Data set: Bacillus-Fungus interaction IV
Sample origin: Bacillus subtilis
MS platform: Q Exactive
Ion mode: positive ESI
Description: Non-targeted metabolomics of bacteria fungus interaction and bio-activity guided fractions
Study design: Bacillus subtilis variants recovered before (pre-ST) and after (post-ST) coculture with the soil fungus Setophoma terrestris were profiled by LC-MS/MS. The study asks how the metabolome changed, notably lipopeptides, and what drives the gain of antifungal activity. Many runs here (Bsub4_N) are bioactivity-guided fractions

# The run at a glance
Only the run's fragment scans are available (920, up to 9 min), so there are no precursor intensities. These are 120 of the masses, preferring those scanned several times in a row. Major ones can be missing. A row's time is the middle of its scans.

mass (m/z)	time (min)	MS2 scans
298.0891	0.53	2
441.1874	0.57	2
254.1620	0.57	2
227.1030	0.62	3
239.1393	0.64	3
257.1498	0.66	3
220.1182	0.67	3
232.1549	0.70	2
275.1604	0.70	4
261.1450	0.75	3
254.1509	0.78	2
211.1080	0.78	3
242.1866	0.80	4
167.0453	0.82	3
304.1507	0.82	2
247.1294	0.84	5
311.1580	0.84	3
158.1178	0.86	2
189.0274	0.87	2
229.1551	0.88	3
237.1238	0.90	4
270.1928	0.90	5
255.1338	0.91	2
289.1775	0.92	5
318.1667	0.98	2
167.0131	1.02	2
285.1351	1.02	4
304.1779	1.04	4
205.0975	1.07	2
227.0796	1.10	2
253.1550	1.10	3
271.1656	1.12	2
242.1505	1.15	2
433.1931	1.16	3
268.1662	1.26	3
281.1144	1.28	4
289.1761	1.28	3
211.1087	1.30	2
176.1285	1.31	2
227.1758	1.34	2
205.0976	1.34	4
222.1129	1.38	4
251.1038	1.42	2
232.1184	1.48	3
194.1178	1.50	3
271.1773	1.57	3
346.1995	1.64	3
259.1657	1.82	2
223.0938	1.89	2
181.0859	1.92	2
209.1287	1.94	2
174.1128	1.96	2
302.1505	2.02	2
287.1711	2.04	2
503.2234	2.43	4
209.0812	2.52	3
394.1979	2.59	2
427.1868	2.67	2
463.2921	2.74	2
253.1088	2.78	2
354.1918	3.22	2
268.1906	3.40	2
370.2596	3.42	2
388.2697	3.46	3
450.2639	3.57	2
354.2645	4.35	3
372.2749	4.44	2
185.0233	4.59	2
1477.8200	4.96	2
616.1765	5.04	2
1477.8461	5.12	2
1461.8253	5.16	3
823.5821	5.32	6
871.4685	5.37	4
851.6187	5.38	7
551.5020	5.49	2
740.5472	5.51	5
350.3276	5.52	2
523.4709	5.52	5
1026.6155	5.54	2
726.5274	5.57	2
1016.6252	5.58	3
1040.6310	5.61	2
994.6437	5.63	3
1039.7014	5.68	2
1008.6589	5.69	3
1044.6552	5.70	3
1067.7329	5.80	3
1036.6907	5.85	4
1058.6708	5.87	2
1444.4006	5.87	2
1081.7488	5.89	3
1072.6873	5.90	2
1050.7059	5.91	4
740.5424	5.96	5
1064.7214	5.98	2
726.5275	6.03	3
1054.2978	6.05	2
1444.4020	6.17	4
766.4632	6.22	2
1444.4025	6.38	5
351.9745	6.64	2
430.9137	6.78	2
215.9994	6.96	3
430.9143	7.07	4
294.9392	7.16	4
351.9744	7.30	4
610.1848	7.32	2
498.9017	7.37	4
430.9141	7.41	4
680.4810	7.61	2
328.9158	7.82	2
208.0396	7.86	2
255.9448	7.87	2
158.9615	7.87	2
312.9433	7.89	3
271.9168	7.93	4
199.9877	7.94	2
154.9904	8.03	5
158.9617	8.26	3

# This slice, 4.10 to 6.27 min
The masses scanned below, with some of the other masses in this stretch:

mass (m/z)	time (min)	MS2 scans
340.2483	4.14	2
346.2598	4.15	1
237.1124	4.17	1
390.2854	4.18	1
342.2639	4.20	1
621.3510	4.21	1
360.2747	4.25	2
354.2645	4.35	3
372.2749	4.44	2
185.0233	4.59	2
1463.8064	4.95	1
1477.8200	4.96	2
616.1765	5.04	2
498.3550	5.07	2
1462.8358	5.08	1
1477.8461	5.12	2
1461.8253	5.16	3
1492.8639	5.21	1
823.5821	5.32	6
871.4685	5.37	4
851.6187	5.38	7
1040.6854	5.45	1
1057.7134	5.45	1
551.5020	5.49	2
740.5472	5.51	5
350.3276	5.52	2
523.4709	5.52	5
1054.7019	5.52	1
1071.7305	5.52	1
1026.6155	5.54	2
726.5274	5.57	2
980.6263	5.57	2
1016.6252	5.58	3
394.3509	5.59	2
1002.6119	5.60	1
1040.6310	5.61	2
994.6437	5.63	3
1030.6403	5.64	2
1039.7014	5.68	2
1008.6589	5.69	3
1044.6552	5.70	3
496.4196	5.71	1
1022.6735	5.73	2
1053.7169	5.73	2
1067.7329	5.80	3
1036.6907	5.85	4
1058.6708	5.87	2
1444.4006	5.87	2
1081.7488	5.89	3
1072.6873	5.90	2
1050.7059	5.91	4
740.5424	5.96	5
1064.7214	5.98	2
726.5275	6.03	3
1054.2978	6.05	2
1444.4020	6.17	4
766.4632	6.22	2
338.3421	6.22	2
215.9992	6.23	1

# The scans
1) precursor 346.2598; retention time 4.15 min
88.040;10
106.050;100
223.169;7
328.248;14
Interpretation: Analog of Ser-C15:0 (CCCCCCCCCCCCCCC(=O)NC(CO)C(=O)O); mass difference +15.9949, +O. 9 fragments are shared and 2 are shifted. That gives C18H35NO5 ([M+H]+). Suggests an extra oxygen (hydroxylated or oxidized form). Treat the relationship as a lead only.
Peak formulas, by exact mass: 328.248 C18H34NO4+ (loss of H2O) | 106.050 C3H8NO3+ | 88.040 C3H6NO2+

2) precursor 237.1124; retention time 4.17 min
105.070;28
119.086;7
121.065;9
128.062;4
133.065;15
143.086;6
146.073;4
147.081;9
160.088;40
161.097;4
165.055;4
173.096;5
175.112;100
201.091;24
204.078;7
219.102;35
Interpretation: Ion C13H17O4+, likely [M+H]+ of C13H16O4; structure open.
Peak formulas, by exact mass: 219.102 C13H15O3+ (loss of H2O) | 201.091 C13H13O2+ (loss of 2 H2O) | 175.112 C12H15O+ (loss of CH2O3) | 173.096 C12H13O+ (loss of CH2O2 + H2O) | 165.055 C9H9O3+ (loss of C4H8O) | 161.097 C11H13O+ (loss of C2H4O3) | 160.088 C11H12O+• | 147.081 C10H11O+ (loss of C3H6O3) | 143.086 C11H11+ (loss of C2H6O4) | 133.065 C9H9O+ | 121.065 C8H9O+ | 119.086 C9H11+ | 105.070 C8H9+

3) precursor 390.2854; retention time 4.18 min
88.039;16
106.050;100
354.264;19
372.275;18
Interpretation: Ion C20H40NO6+, likely [M+H]+ of C20H39NO6; structure open.
Peak formulas, by exact mass: 372.275 C20H38NO5+ (loss of H2O) | 354.264 C20H36NO4+ (loss of 2 H2O) | 106.050 C3H8NO3+ | 88.039 C3H6NO2+

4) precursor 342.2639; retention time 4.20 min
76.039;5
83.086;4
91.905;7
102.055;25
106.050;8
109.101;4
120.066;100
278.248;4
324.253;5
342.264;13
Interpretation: Composition C19H36NO4+; not identified further. Likely class: Carboxylic acids and derivatives.
Peak formulas, by exact mass: 342.264 C19H36NO4+ precursor | 324.253 C19H34NO3+ (loss of H2O) | 278.248 C18H32NO+ (loss of CH2O2 + H2O) | 120.066 C4H10NO3+ | 109.101 C8H13+ | 106.050 C3H8NO3+ | 102.055 C4H8NO2+ | 83.086 C6H11+ | 76.039 C2H6NO2+

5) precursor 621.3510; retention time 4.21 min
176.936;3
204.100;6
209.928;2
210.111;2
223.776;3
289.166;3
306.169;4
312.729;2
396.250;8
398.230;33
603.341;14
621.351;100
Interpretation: Ion C34H50N2NaO7+, likely [M+Na]+ of C34H50N2O7; structure open.
Peak formulas, by exact mass: 621.351 C34H50N2NaO7+ precursor | 603.341 C34H48N2NaO6+ (loss of H2O) | 398.230 C22H33NNaO4+ | 396.250 C23H35NNaO3+ | 289.166 C14H25O6+ | 204.100 C10H15NNaO2+

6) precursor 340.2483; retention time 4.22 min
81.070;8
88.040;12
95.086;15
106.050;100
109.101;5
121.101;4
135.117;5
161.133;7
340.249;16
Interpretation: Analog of FA 22:2 amide of serine; mass difference -84.0939, -C6H12. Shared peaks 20, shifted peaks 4. Formula C19H33NO4, [M+H]+. Suggests C6H12 fewer (shorter chain).
Peak formulas, by exact mass: 340.249 C19H34NO4+ precursor | 161.133 C12H17+ | 135.117 C10H15+ | 121.101 C9H13+ | 109.101 C8H13+ | 106.050 C3H8NO3+ | 95.086 C7H11+ | 88.040 C3H6NO2+ | 81.070 C6H9+

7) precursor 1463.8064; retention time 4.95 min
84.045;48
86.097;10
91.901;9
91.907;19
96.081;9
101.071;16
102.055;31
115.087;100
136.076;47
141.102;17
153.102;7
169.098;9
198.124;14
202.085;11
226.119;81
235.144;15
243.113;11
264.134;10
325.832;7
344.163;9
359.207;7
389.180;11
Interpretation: [M+H]+ of C72H110N12O20; a weak lead is CCCCCCCCCCCC(C)CC(O)C(=O)NC(CCC(=O)O)C(=O)NC(CCCN)C(=O)NC1Cc2ccc(cc2)OC(=O)C(C(C)CC)NC(=O)C(Cc2ccc(O)cc2)NC(=O)C(CCC(N)=O)NC(=O)C2CCCN2C(=O)C(C)NC(=O)C(CCC(=O)O)NC(=O)C(C(C)O)NC1=O or something close to it. Likely class: Peptidomimetics.
Peak formulas, by exact mass: 264.134 C13H18N3O3+ | 243.113 C14H15N2O2+ | 235.144 C13H19N2O2+ | 226.119 C10H16N3O3+ | 202.085 C10H10N4O+• | 198.124 C9H16N3O2+ | 169.098 C8H13N2O2+ | 153.102 C8H13N2O+ | 141.102 C7H13N2O+ | 136.076 C8H10NO+ | 115.087 C5H11N2O+ | 102.055 C4H8NO2+ | 101.071 C4H9N2O+ | 96.081 C6H10N+ | 86.097 C5H12N+ | 84.045 C4H6NO+

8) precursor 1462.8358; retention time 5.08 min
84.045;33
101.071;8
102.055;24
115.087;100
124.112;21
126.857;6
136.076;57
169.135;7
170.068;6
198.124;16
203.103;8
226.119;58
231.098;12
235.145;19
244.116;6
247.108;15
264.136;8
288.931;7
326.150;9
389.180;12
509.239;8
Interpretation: [M+H]+ of C73H112N12O19; a weak lead is CCC(C)C1NC(=O)C(Cc2ccc(O)cc2)NC(=O)C(CCC(N)=O)NC(=O)C2CCCN2C(=O)C(C(C)C)NC(=O)C(CCC(=O)O)NC(=O)C(C(C)O)NC(=O)C(NC(=O)C(CCCN)NC(=O)C(CCC(=O)O)NC(=O)CCCCCCCCCCCC(C)C)Cc2ccc(cc2)OC1=O or something close to it. Likely class: Peptidomimetics. What was isolated is the M+1 isotope of that ion.

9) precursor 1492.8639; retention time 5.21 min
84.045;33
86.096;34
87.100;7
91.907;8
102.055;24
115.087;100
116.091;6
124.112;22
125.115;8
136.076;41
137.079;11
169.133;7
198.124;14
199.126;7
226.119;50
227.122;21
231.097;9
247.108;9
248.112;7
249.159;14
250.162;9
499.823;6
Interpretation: Ion C74H118N13O19+, likely [M+NH4]+ of C74H114N12O19; structure open.
Peak formulas, by exact mass: 250.162 C7H20N7O3+ | 249.159 C12H19N5O+• | 247.108 C13H15N2O3+ | 231.097 C9H15N2O5+ | 226.119 C10H16N3O3+ | 198.124 C9H16N3O2+ | 169.133 C9H17N2O+ | 136.076 C8H10NO+ | 124.112 C8H14N+ | 115.087 C5H11N2O+ | 102.055 C4H8NO2+ | 86.096 C5H12N+ | 84.045 C4H6NO+

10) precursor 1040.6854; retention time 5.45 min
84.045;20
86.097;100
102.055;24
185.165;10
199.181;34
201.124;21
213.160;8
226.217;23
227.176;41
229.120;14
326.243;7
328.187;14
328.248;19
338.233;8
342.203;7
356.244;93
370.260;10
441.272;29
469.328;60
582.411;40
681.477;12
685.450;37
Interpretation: Ion C52H94N7O14+, likely [M+H]+ of C52H93N7O14; structure open.
Candidates for C52H93N7O14 [M+H]+, with the chance of each: CC(C)CCCCCCCCC(O)CC(=O)NC(CCC(=O)O)C(=O)NC(CC(C)C)C(=O)NC(CC(C)C)C(=O)NC(C(=O)NC(CC(=O)O)C(=O)NC(CC(C)C)C(=O)NC(CC(C)C)C(=O)O)C(C)C, p=0.14 | Gageostatin A, CCC(C)CCCCCCCC(O)CC(=O)NC(CCC(=O)O)C(=O)NC(CC(C)C)C(=O)NC(CC(C)C)C(=O)NC(C(=O)NC(CC(=O)O)C(=O)NC(CC(C)C)C(=O)NC(CC(C)C)C(=O)O)C(C)C, p=0.08 | CCCCCCCCCCCC(O)CC(=O)NC(CCC(=O)O)C(=O)NC(CC(C)C)C(=O)NC(CC(C)C)C(=O)NC(C(=O)NC(CC(=O)O)C(=O)NC(CC(C)C)C(=O)NC(CC(C)C)C(=O)O)C(C)C, p=0.07 | none of these, p=0.71
Peak formulas, by exact mass: 328.248 C18H34NO4+ | 326.243 C17H32N3O3+ | 227.176 C12H23N2O2+ | 226.217 C14H28NO+ | 213.160 C11H21N2O2+ | 201.124 C9H17N2O3+ | 199.181 C11H23N2O+ | 185.165 C10H21N2O+ | 102.055 C4H8NO2+ | 86.097 C5H12N+ | 84.045 C4H6NO+

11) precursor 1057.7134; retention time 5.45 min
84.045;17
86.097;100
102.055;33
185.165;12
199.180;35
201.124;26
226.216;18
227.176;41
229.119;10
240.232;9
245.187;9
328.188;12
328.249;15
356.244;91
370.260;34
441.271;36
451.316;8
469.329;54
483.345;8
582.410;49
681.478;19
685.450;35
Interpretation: Comes out with scan 10, and together they fit one molecule, C52H93N7O14, as [M+H]+ there and [M+NH4]+ here. That would make the ion C52H97N8O14+.
Candidates for C52H93N7O14 [M+NH4]+, with the chance of each: CC(C)CCCCCCCCC(O)CC(=O)NC(CCC(=O)O)C(=O)NC(CC(C)C)C(=O)NC(CC(C)C)C(=O)NC(C(=O)NC(CC(=O)O)C(=O)NC(CC(C)C)C(=O)NC(CC(C)C)C(=O)O)C(C)C, p=0.10 | CCCCCCCCCCCC(O)CC(=O)NC(CCC(=O)O)C(=O)NC(CC(C)C)C(=O)NC(CC(C)C)C(=O)NC(C(=O)NC(CC(=O)O)C(=O)NC(CC(C)C)C(=O)NC(CC(C)C)C(=O)O)C(C)C, p=0.06 | Gageostatin A, CCC(C)CCCCCCCC(O)CC(=O)NC(CCC(=O)O)C(=O)NC(CC(C)C)C(=O)NC(CC(C)C)C(=O)NC(C(=O)NC(CC(=O)O)C(=O)NC(CC(C)C)C(=O)NC(CC(C)C)C(=O)O)C(C)C, p=0.04 | none of these, p=0.80
Peak formulas, by exact mass: 245.187 C12H25N2O3+ | 240.232 C15H30NO+ | 227.176 C12H23N2O2+ | 226.216 C14H28NO+ | 201.124 C9H17N2O3+ | 199.180 C11H23N2O+ | 185.165 C10H21N2O+ | 102.055 C4H8NO2+ | 86.097 C5H12N+ | 84.045 C4H6NO+

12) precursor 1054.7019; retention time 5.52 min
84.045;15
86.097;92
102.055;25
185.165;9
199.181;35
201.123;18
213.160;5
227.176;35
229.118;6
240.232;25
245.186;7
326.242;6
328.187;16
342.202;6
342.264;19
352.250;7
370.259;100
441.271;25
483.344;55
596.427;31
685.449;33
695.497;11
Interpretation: [M+H]+ of C53H95N7O14; a weak lead is CCC(C)CCCCCCCCC(O)CC(=O)NC(CCC(=O)O)C(=O)NC(CC(C)C)C(=O)NC(CC(C)C)C(=O)NC(C(=O)NC(CC(=O)O)C(=O)NC(CC(C)C)C(=O)NC(CC(C)C)C(=O)O)C(C)C or something close to it.
Candidates for C53H95N7O14 [M+H]+, with the chance of each: CCC(C)CCCCCCCCC(O)CC(=O)NC(CCC(=O)O)C(=O)NC(CC(C)C)C(=O)NC(CC(C)C)C(=O)NC(C(=O)NC(CC(=O)O)C(=O)NC(CC(C)C)C(=O)NC(CC(C)C)C(=O)O)C(C)C, p=0.19 | CC(C)CCCCCCCCCC(O)CC(=O)NC(CCC(=O)O)C(=O)NC(CC(C)C)C(=O)NC(CC(C)C)C(=O)NC(C(=O)NC(CC(=O)O)C(=O)NC(CC(C)C)C(=O)NC(CC(C)C)C(=O)O)C(C)C, p=0.12 | Gageostatin B, CCC(C)CC(C)CCCCCC(O)CC(=O)NC(CCC(=O)O)C(=O)NC(CC(C)C)C(=O)NC(CC(C)C)C(=O)NC(C(=O)NC(CC(=O)O)C(=O)NC(CC(C)C)C(=O)NC(CC(C)C)C(=O)O)C(C)C, p=0.05 | none of these, p=0.64
Peak formulas, by exact mass: 328.187 C15H26N3O5+ | 245.186 C12H25N2O3+ | 240.232 C15H30NO+ | 229.118 C10H17N2O4+ | 227.176 C12H23N2O2+ | 213.160 C11H21N2O2+ | 201.123 C9H17N2O3+ | 199.181 C11H23N2O+ | 185.165 C10H21N2O+ | 102.055 C4H8NO2+ | 86.097 C5H12N+ | 84.045 C4H6NO+

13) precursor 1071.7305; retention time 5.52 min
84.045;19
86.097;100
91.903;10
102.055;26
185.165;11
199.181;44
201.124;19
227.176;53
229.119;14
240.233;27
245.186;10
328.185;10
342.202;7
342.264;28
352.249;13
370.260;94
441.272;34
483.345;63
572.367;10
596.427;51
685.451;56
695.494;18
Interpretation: Appears at about the same time as scan 12, and together they fit one molecule, C53H95N7O14, as [M+H]+ there and [M+NH4]+ here. [M+NH4]+ of C53H95N7O14; a weak lead is CCC(C)CCCCCCCCC(O)CC(=O)NC(CCC(=O)O)C(=O)NC(CC(C)C)C(=O)NC(CC(C)C)C(=O)NC(C(=O)NC(CC(=O)O)C(=O)NC(CC(C)C)C(=O)NC(CC(C)C)C(=O)O)C(C)C or something close to it.
Candidates for C53H95N7O14 [M+NH4]+, with the chance of each: CCC(C)CCCCCCCCC(O)CC(=O)NC(CCC(=O)O)C(=O)NC(CC(C)C)C(=O)NC(CC(C)C)C(=O)NC(C(=O)NC(CC(=O)O)C(=O)NC(CC(C)C)C(=O)NC(CC(C)C)C(=O)O)C(C)C, p=0.20 | CC(C)CCCCCCCCCC(O)CC(=O)NC(CCC(=O)O)C(=O)NC(CC(C)C)C(=O)NC(CC(C)C)C(=O)NC(C(=O)NC(CC(=O)O)C(=O)NC(CC(C)C)C(=O)NC(CC(C)C)C(=O)O)C(C)C, p=0.10 | Gageostatin B, CCC(C)CC(C)CCCCCC(O)CC(=O)NC(CCC(=O)O)C(=O)NC(CC(C)C)C(=O)NC(CC(C)C)C(=O)NC(C(=O)NC(CC(=O)O)C(=O)NC(CC(C)C)C(=O)NC(CC(C)C)C(=O)O)C(C)C, p=0.05 | none of these, p=0.65
Peak formulas, by exact mass: 596.427 C32H58N3O7+ | 342.202 C16H28N3O5+ | 245.186 C12H25N2O3+ | 240.233 C15H30NO+ | 227.176 C12H23N2O2+ | 201.124 C9H17N2O3+ | 199.181 C11H23N2O+ | 185.165 C10H21N2O+ | 102.055 C4H8NO2+ | 86.097 C5H12N+ | 84.045 C4H6NO+

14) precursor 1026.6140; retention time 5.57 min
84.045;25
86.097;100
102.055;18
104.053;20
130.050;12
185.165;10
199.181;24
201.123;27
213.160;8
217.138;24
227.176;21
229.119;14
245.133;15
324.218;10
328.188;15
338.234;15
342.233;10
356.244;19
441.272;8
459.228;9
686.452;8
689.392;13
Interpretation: Ion C50H88N7O13S+, likely [M+H]+ of C50H87N7O13S; structure open.
Peak formulas, by exact mass: 342.233 C16H32N5OS+ | 227.176 C12H23N2O2+ | 217.138 C10H21N2OS+ | 213.160 C11H21N2O2+ | 201.123 C9H17N2O3+ | 199.181 C11H23N2O+ | 185.165 C10H21N2O+ | 130.050 C5H8NO3+ | 104.053 C4H10NS+ | 102.055 C4H8NO2+ | 86.097 C5H12N+ | 84.045 C4H6NO+

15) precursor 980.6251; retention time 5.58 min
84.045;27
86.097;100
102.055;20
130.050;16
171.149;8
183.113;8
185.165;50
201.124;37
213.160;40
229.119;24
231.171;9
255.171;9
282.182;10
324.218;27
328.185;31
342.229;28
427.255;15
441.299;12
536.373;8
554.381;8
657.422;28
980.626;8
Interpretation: [M+H]+ of C49H85N7O13; a weak lead is CC(C)CCCCCCC1CC(=O)NC(CCC(=O)O)C(=O)NC(CC(C)C)C(=O)NC(CC(C)C)C(=O)NC(C(C)C)C(=O)NC(CC(=O)O)C(=O)NC(CC(C)C)C(=O)NC(C(C)C)C(=O)O1 or something close to it. Likely class: Peptidomimetics.
Peak formulas, by exact mass: 980.626 C49H86N7O13+ precursor | 282.182 C14H24N3O3+ | 255.171 C13H23N2O3+ | 231.171 C11H23N2O3+ | 229.119 C10H17N2O4+ | 213.160 C11H21N2O2+ | 201.124 C9H17N2O3+ | 185.165 C10H21N2O+ | 183.113 C9H15N2O2+ | 171.149 C9H19N2O+ | 130.050 C5H8NO3+ | 102.055 C4H8NO2+ | 86.097 C5H12N+ | 84.045 C4H6NO+

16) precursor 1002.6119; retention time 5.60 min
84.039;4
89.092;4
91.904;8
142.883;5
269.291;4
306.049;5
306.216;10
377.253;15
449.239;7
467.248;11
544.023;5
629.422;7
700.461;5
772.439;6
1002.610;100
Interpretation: Comes out with scan 15, and together they fit one molecule, C49H85N7O13, as [M+H]+ there and [M+Na]+ here. [M+Na]+ of C49H85N7O13; a weak lead is CC(C)CCCCCCC1CC(=O)NC(CCC(=O)O)C(=O)NC(CC(C)C)C(=O)NC(CC(C)C)C(=O)NC(C(C)C)C(=O)NC(CC(=O)O)C(=O)NC(CC(C)C)C(=O)NC(C(C)C)C(=O)O1 or something close to it. Another ion of the same compound would help confirm this.
Peak formulas, by exact mass: 1002.610 C49H85N7NaO13+ precursor | 306.216 C15H29N3NaO2+

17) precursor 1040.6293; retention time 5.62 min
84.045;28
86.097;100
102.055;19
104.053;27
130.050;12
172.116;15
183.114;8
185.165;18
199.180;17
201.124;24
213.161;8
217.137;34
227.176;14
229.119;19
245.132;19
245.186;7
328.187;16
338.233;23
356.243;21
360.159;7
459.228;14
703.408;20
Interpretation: Tentative composition C52H87N7NaO13+. Another ion of the same compound would help confirm this.
Peak formulas, by exact mass: 245.186 C12H25N2O3+ | 245.132 C19H17+ | 227.176 C12H23N2O2+ | 201.124 C9H17N2O3+ | 199.180 C11H23N2O+ | 185.165 C10H21N2O+ | 130.050 C5H8NO3+ | 102.055 C4H8NO2+ | 86.097 C5H12N+ | 84.045 C4H6NO+

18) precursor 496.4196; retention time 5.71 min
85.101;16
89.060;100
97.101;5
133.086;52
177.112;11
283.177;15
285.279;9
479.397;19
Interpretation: [M+NH4]+ of C26H54O7; a weak lead is 3,6,9,12,15,18-Hexaoxadotriacontan-1-ol, CCCCCCCCCCCCCCOCCOCCOCCOCCOCCOCCO or something close to it.
Peak formulas, by exact mass: 479.397 C26H55O7+ (loss of NH3) | 283.177 C12H27O7+ | 97.101 C7H13+ | 85.101 C6H13+

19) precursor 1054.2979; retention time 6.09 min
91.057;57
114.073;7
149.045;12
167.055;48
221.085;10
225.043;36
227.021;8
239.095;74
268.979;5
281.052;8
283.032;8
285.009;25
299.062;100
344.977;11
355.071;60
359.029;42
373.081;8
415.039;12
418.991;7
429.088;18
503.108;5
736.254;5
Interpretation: Reads as siloxane background ion.

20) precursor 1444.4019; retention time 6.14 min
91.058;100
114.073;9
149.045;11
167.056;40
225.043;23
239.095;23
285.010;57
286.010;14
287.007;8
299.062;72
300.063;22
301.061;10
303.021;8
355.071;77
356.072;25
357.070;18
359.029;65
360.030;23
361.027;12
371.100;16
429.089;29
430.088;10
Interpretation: Reads as siloxane background ion.

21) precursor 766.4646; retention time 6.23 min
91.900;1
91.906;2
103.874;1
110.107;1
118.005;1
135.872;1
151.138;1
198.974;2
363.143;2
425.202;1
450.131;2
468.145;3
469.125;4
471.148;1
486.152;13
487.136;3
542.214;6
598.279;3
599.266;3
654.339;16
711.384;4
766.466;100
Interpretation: [M+H]+ of C44H59N7O5, probably Iscotrizinol, CCCCC(CC)COC(=O)c1ccc(Nc2nc(Nc3ccc(C(=O)NC(C)(C)C)cc3)nc(Nc3ccc(C(=O)OCC(CC)CCCC)cc3)n2)cc1.
Candidates for C44H59N7O5 [M+H]+, with the chance of each: Iscotrizinol, CCCCC(CC)COC(=O)c1ccc(Nc2nc(Nc3ccc(C(=O)NC(C)(C)C)cc3)nc(Nc3ccc(C(=O)OCC(CC)CCCC)cc3)n2)cc1, p=0.82 | none of these, p=0.18
Peak formulas, by exact mass: 766.466 C44H60N7O5+ precursor | 654.339 C36H44N7O5+ | 598.279 C32H36N7O5+ | 542.214 C28H28N7O5+ | 486.152 C24H20N7O5+ | 469.125 C24H17N6O5+ | 468.145 C26H20N4O5+• | 450.131 C26H18N4O4+• | 363.143 C15H19N6O5+

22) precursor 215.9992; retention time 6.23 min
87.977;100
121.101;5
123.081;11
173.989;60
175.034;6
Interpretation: Losses from the precursor: C2H2O to 173.989.

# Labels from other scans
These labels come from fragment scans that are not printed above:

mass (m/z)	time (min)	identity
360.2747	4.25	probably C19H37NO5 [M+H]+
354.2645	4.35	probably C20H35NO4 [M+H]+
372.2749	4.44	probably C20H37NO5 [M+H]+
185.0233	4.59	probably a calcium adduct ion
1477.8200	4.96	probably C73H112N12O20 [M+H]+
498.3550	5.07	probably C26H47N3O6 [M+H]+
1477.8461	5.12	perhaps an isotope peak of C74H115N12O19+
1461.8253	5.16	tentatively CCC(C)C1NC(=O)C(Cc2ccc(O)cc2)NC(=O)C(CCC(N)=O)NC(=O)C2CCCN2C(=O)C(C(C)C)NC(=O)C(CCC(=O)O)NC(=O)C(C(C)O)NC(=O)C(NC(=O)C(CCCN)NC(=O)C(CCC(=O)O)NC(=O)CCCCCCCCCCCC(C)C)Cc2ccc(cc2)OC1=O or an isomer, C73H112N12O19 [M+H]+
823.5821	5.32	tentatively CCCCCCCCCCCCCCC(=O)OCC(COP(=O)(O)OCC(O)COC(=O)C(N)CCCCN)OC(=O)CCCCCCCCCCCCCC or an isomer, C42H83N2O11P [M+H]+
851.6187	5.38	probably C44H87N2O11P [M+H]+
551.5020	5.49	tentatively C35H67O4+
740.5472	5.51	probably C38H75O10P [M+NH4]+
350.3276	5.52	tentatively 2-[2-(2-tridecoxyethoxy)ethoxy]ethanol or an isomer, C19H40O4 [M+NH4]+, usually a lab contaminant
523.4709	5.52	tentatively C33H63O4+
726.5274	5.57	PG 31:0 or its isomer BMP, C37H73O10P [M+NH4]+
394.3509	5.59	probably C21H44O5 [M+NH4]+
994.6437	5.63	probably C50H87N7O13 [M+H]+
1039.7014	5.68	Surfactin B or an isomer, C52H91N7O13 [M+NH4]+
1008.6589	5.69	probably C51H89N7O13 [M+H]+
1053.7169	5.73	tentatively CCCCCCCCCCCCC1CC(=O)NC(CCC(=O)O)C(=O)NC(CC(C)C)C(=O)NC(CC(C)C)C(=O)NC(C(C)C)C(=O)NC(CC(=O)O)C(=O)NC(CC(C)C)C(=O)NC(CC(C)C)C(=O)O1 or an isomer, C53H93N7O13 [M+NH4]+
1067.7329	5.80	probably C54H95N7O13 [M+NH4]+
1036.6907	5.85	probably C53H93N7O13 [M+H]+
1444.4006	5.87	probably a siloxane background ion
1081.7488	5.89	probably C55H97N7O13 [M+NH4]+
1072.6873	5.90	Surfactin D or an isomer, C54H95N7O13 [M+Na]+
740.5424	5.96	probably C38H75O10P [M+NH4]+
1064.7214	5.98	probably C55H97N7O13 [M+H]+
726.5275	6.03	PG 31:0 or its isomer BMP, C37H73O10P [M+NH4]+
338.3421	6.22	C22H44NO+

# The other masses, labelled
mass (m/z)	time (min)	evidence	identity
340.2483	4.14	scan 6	probably C19H33NO4 [M+H]+
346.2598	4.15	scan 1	probably C18H35NO5 [M+H]+
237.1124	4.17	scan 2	probably C13H16O4 [M+H]+
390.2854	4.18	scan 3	probably C20H39NO6 [M+H]+
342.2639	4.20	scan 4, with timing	probably [M+H-H2O]+ of the molecule that gives 360.2747 (C19H37NO5)
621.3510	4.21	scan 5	probably C34H50N2O7 [M+Na]+
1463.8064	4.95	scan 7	tentatively CCCCCCCCCCCC(C)CC(O)C(=O)NC(CCC(=O)O)C(=O)NC(CCCN)C(=O)NC1Cc2ccc(cc2)OC(=O)C(C(C)CC)NC(=O)C(Cc2ccc(O)cc2)NC(=O)C(CCC(N)=O)NC(=O)C2CCCN2C(=O)C(C)NC(=O)C(CCC(=O)O)NC(=O)C(C(C)O)NC1=O or an isomer, C72H110N12O20 [M+H]+
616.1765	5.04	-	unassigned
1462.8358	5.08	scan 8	perhaps an isotope peak of C73H113N12O19+
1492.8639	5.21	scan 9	probably C74H114N12O19 [M+NH4]+
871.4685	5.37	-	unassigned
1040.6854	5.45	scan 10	probably C52H93N7O14 [M+H]+
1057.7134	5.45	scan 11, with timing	probably [M+NH4]+ of the molecule that gives 1040.6854 (C52H93N7O14)
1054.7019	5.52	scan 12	tentatively CCC(C)CCCCCCCCC(O)CC(=O)NC(CCC(=O)O)C(=O)NC(CC(C)C)C(=O)NC(CC(C)C)C(=O)NC(C(=O)NC(CC(=O)O)C(=O)NC(CC(C)C)C(=O)NC(CC(C)C)C(=O)O)C(C)C or an isomer, C53H95N7O14 [M+H]+
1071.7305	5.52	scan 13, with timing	probably [M+NH4]+ of the molecule that gives 1054.7019 (C53H95N7O14)
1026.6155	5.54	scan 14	probably C50H87N7O13S [M+H]+
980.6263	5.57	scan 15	tentatively CC(C)CCCCCCC1CC(=O)NC(CCC(=O)O)C(=O)NC(CC(C)C)C(=O)NC(CC(C)C)C(=O)NC(C(C)C)C(=O)NC(CC(=O)O)C(=O)NC(CC(C)C)C(=O)NC(C(C)C)C(=O)O1 or an isomer, C49H85N7O13 [M+H]+
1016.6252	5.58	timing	probably [M+Na]+ of the molecule that gives 994.6437 (C50H87N7O13)
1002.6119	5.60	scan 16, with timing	probably [M+Na]+ of the molecule that gives 980.6263 (C49H85N7O13)
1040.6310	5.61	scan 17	tentatively C52H87N7NaO13+
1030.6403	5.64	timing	probably [M+Na]+ of the molecule that gives 1008.6589 (C51H89N7O13)
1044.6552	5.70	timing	probably [M+Na]+ of the molecule that gives 1039.7014 (Surfactin B or an isomer)
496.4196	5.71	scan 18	tentatively 3,6,9,12,15,18-Hexaoxadotriacontan-1-ol or an isomer, C26H54O7 [M+NH4]+, usually a lab contaminant
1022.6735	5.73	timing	probably [M+H]+ of the molecule that gives 1039.7014 (Surfactin B or an isomer)
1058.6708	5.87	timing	probably [M+Na]+ of the molecule that gives 1036.6907 (C53H93N7O13)
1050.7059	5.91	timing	probably [M+H]+ of the molecule that gives 1072.6873 (Surfactin D or an isomer)
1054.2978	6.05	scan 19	probably a siloxane background ion
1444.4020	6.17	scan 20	probably a siloxane background ion
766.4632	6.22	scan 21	likely Iscotrizinol, C44H59N7O5 [M+H]+, usually a lab contaminant
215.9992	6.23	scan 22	unassigned

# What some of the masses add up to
- At 4.25 min, 2 masses probably come from one molecule, C19H37NO5: 360.2747 [M+H]+ and 342.2639 [M+H-H2O]+.
- At 5.45 min, 2 masses probably come from one molecule, C52H93N7O14: 1040.6854 [M+H]+ and 1057.7134 [M+NH4]+.
- At 5.52 min, 2 masses probably come from one molecule, tentatively CCC(C)CCCCCCCCC(O)CC(=O)NC(CCC(=O)O)C(=O)NC(CC(C)C)C(=O)NC(CC(C)C)C(=O)NC(C(=O)NC(CC(=O)O)C(=O)NC(CC(C)C)C(=O)NC(CC(C)C)C(=O)O)C(C)C or an isomer (C53H95N7O14): 1054.7019 [M+H]+ and 1071.7305 [M+NH4]+.
- At 5.57 min, 2 masses probably come from one molecule, tentatively CC(C)CCCCCCC1CC(=O)NC(CCC(=O)O)C(=O)NC(CC(C)C)C(=O)NC(CC(C)C)C(=O)NC(C(C)C)C(=O)NC(CC(=O)O)C(=O)NC(CC(C)C)C(=O)NC(C(C)C)C(=O)O1 or an isomer (C49H85N7O13): 980.6263 [M+H]+ and 1002.6119 [M+Na]+.
- At 5.63 min, 2 masses probably come from one molecule, C50H87N7O13: 994.6437 [M+H]+ and 1016.6252 [M+Na]+.
- At 5.68 min, 3 masses probably come from one molecule, Surfactin B or an isomer (C52H91N7O13): 1039.7014 [M+NH4]+, 1022.6735 [M+H]+ and 1044.6552 [M+Na]+.
- At 5.69 min, 2 masses probably come from one molecule, C51H89N7O13: 1008.6589 [M+H]+ and 1030.6403 [M+Na]+.
- At 5.85 min, 2 masses probably come from one molecule, C53H93N7O13: 1036.6907 [M+H]+ and 1058.6708 [M+Na]+.
- At 5.90 min, 2 masses probably come from one molecule, Surfactin D or an isomer (C54H95N7O13): 1072.6873 [M+Na]+ and 1050.7059 [M+H]+.